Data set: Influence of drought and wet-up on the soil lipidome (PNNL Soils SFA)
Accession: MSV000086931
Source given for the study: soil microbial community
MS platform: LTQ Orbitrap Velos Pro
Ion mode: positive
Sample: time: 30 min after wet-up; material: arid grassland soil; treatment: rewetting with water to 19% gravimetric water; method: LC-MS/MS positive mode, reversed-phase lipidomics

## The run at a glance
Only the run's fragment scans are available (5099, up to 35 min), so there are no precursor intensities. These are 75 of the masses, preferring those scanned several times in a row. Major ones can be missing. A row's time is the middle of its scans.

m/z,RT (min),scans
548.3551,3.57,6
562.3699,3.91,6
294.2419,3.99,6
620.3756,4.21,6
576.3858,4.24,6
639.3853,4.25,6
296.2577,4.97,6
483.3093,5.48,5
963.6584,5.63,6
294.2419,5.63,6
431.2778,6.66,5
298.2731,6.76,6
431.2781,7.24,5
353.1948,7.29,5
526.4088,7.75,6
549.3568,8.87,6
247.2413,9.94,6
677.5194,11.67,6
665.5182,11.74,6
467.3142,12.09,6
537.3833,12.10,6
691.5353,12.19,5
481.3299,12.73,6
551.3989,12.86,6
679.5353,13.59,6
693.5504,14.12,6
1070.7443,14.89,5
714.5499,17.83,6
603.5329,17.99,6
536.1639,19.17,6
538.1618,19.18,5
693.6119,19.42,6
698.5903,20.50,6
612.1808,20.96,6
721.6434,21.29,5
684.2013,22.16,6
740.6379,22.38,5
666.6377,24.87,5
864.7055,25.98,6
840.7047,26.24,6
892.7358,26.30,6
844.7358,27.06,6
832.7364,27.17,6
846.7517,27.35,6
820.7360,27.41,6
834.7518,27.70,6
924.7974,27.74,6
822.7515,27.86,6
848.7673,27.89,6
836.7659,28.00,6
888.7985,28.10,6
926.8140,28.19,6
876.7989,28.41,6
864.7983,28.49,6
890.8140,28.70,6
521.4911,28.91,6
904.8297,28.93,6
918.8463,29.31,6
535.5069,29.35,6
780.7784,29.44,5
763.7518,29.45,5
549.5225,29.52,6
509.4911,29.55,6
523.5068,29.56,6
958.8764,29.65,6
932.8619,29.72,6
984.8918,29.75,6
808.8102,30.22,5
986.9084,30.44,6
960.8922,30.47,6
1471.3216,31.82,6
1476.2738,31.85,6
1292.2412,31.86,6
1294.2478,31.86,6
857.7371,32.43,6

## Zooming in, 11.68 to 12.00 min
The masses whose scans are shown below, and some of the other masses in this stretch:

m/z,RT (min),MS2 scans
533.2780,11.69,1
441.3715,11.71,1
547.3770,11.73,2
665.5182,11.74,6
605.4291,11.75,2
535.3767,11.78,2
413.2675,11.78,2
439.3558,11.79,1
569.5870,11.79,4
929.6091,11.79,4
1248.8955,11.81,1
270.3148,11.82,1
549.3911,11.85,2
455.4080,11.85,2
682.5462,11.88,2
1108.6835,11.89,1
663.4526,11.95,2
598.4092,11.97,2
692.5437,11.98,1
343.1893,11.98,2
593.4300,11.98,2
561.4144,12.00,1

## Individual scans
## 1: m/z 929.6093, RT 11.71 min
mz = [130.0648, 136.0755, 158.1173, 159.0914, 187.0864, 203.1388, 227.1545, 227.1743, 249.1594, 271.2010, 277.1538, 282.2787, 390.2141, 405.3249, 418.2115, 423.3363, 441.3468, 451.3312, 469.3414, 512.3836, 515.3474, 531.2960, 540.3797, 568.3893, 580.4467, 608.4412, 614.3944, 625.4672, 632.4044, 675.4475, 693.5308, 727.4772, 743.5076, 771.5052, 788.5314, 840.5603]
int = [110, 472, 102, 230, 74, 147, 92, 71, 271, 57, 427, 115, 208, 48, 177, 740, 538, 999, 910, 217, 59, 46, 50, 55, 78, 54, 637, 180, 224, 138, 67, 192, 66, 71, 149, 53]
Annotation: Low-mass fragments fit 159.0914 C10H11N2+, 158.1173 C8H16NO2+, 136.0755 C8H10NO+, 130.0648 C9H8N+. Commonly read as 159.0914 (tryptophan immonium), 136.0755 (tyrosine immonium), though other structures fit.

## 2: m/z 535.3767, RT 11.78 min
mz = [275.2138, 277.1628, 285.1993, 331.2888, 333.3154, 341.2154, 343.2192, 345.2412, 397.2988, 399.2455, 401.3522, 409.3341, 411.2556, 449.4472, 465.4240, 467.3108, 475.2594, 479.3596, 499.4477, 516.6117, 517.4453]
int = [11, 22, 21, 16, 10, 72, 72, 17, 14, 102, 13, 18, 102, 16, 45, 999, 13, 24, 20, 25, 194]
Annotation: Best ion formula, uncertain: C35H51O4+. A better scan would help confirm this. Some main peaks are unassigned, so the spectrum may be mixed.

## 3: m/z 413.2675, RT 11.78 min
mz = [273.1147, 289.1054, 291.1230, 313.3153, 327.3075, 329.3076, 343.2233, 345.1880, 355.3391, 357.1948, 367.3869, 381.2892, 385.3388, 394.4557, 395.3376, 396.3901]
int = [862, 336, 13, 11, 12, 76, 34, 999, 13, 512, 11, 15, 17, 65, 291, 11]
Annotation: Ion formula C26H37O4+; adduct and structure open. A better scan would help confirm this. Some main peaks are unassigned, so the spectrum may be mixed.

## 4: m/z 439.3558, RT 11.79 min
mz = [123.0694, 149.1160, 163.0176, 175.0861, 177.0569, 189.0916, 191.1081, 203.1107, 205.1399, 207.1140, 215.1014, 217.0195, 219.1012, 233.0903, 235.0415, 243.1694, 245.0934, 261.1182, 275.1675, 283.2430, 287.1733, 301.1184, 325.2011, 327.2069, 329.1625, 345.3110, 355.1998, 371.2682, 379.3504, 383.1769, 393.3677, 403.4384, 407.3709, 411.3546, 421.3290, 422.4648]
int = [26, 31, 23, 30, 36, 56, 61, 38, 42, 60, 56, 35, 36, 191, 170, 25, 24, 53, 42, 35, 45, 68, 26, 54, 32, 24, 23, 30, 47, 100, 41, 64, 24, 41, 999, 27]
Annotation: Best ion formula, uncertain: C30H47O2+. A better scan would help confirm this. Some main peaks are unassigned, so the spectrum may be mixed.

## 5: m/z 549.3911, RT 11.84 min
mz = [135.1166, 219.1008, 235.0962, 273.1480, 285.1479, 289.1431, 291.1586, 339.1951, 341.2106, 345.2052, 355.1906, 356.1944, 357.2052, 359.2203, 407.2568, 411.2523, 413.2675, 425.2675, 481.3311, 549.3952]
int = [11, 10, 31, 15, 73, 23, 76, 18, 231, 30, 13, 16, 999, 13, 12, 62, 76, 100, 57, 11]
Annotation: Best ion formula, uncertain: C36H53O4+. (p = 0.79). Likely class: Prenol lipids.
Peak assignments:
m/z 549.3952 C36H53O4+ (precursor)
m/z 481.3311 C31H45O4+
m/z 425.2675 C27H37O4+
m/z 413.2675 C26H37O4+
m/z 411.2523 C26H35O4+
m/z 357.2052 C22H29O4+
m/z 341.2106 C22H29O3+
m/z 291.1586 C17H23O4+
m/z 285.1479 C18H21O3+

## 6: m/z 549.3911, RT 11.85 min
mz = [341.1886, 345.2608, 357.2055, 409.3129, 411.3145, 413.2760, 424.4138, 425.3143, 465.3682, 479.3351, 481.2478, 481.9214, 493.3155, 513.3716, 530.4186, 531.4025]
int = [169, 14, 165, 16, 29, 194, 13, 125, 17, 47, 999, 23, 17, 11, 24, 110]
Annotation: Best ion formula, uncertain: C36H53O4+. A better scan would help confirm this. Some main peaks are unassigned, so the spectrum may be mixed.

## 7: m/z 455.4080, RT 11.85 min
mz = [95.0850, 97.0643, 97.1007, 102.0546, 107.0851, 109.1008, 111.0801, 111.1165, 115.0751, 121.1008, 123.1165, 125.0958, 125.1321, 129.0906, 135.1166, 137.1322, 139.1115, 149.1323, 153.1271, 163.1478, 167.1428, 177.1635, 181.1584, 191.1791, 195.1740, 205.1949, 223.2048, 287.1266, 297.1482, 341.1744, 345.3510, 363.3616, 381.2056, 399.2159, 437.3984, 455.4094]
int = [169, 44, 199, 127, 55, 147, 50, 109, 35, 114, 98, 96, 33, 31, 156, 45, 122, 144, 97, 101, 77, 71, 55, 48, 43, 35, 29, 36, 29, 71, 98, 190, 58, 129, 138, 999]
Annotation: C28H55O4+; most likely C28H54O4 as [M+H]+. No structure assigned. (p = 0.71).
Peak assignments:
m/z 455.4094 C28H55O4+ (precursor)
m/z 437.3984 C28H53O3+
m/z 363.3616 C25H47O+
m/z 345.3510 C25H45+
m/z 223.2048 C15H27O+
m/z 205.1949 C15H25+
m/z 195.1740 C13H23O+
m/z 191.1791 C14H23+
m/z 181.1584 C12H21O+
m/z 177.1635 C13H21+
m/z 167.1428 C11H19O+
m/z 163.1478 C12H19+
m/z 153.1271 C10H17O+
m/z 149.1323 C11H17+
m/z 139.1115 C9H15O+
m/z 137.1322 C10H17+
m/z 135.1166 C10H15+
m/z 129.0906 C7H13O2+
m/z 125.1321 C9H17+
m/z 125.0958 C8H13O+
m/z 123.1165 C9H15+
m/z 121.1008 C9H13+
m/z 115.0751 C6H11O2+
m/z 111.1165 C8H15+
m/z 111.0801 C7H11O+
m/z 109.1008 C8H13+
m/z 107.0851 C8H11+
m/z 97.1007 C7H13+
m/z 97.0643 C6H9O+
m/z 95.0850 C7H11+

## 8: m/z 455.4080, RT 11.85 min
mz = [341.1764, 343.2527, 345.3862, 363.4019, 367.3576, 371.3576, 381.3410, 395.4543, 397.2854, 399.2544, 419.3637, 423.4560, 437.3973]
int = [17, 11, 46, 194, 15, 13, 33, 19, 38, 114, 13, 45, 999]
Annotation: Ion formula C28H55O4+; adduct and structure open. (p = 0.94).
Peak assignments:
m/z 437.3973 C28H53O3+

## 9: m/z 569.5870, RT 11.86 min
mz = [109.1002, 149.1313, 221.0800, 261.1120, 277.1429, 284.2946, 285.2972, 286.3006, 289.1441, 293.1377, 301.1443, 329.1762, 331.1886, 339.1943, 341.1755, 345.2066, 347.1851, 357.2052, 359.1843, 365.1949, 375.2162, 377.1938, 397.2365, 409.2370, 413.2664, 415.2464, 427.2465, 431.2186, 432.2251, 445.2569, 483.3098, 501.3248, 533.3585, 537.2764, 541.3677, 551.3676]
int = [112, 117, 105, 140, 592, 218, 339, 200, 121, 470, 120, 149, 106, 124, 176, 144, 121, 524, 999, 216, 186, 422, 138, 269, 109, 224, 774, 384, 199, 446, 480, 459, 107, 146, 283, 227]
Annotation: Low-mass fragments fit 109.1002 C8H13+.

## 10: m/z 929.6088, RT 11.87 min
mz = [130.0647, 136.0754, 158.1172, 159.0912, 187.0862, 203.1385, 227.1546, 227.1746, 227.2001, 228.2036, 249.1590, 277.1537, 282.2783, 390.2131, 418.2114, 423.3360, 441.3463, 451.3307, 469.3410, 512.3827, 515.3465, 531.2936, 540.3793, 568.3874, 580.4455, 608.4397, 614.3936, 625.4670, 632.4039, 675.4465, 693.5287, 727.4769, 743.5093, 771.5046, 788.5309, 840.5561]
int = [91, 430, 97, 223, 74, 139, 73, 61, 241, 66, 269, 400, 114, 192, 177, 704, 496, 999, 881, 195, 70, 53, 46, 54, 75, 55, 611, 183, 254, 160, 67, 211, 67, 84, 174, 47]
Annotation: Low-mass fragments fit 159.0912 C10H11N2+, 158.1172 C8H16NO2+, 136.0754 C8H10NO+, 130.0647 C9H8N+. Commonly read as 159.0912 (tryptophan immonium), 136.0754 (tyrosine immonium), though other structures fit.

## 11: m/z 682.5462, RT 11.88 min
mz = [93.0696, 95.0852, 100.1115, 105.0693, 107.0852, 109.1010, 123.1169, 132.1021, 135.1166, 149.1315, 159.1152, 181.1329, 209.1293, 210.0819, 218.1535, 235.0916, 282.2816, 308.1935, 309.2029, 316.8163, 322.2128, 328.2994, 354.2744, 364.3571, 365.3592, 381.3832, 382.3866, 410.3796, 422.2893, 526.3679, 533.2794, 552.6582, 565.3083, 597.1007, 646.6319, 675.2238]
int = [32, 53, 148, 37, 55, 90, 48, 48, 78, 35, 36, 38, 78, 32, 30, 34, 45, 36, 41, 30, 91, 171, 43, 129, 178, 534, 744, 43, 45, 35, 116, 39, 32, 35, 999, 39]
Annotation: Best ion formula, uncertain: C37H72N5O6+. Another ion of the same compound would help confirm this.

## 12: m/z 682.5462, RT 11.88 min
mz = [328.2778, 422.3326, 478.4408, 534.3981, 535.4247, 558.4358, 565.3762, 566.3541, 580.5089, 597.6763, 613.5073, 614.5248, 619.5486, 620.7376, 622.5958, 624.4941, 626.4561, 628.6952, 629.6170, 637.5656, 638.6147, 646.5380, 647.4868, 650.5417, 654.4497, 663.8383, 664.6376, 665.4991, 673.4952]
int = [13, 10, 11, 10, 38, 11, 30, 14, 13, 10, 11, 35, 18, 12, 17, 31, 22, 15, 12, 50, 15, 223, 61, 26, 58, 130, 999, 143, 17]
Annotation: Likely inorganic or metal-containing ion. (p = 0.65)

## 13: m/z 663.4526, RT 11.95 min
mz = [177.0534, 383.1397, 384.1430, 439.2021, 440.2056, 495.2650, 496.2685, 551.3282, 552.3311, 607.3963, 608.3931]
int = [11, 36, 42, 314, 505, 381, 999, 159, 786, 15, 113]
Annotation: Ion formula C42H64O4P+; adduct and structure open.

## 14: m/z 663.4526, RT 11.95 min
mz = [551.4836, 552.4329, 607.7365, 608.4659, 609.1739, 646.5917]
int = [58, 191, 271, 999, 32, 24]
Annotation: Ion formula C42H64O4P+; adduct and structure open. A better scan would help confirm this. Some main peaks are unassigned, so the spectrum may be mixed.

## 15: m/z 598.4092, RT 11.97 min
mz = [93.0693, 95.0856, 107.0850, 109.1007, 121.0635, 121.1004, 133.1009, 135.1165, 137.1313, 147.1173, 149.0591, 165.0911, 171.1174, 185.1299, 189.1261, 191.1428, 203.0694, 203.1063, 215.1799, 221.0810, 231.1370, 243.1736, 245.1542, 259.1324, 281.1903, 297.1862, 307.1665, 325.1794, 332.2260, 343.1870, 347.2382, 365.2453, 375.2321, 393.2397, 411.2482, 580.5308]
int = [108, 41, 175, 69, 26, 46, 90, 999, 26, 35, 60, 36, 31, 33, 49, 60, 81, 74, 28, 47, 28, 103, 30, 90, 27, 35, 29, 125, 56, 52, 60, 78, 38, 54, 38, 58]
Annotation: Tentative formulas, best first: C36H56NO6+ 0.75. Assuming C36H56NO6+: fragments: 393.2397 C26H33O3+, 365.2453 C25H33O2+, 325.1794 C21H25O3+, 259.1324 C16H19O3+, 243.1736 C17H23O+, 221.0810 C12H13O4+, 203.1063 C13H15O2+, 203.0694 C12H11O3+, 191.1428 C13H19O+, 189.1261 C13H17O+, 149.0591 C9H9O2+, 135.1165 C10H15+, 133.1009 C10H13+, 121.1004 C9H13+, 109.1007 C8H13+, 107.0850 C8H11+, 95.0856 C7H11+, 93.0693 C7H9+.

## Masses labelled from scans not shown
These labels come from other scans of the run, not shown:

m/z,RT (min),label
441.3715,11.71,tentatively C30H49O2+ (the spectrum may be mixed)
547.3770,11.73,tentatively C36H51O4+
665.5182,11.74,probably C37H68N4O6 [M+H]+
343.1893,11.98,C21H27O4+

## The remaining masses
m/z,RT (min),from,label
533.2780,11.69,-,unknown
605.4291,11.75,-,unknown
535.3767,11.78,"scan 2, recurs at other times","tentatively C35H51O4+ (the spectrum may be mixed) (perhaps background, or a peak's tail)"
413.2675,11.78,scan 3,probably C26H37O4+ (the spectrum may be mixed)
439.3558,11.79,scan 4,tentatively C30H47O2+ (the spectrum may be mixed)
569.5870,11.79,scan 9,unknown
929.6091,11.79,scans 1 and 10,unknown
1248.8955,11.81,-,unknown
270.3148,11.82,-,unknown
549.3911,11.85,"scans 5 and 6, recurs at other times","tentatively C36H53O4+ (perhaps background, or a peak's tail)"
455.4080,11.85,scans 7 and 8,probably C28H54O4 [M+H]+
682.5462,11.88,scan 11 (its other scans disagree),tentatively C37H72N5O6+
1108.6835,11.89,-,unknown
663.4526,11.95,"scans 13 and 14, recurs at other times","probably C42H64O4P+ (perhaps background, or a peak's tail)"
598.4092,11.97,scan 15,unknown
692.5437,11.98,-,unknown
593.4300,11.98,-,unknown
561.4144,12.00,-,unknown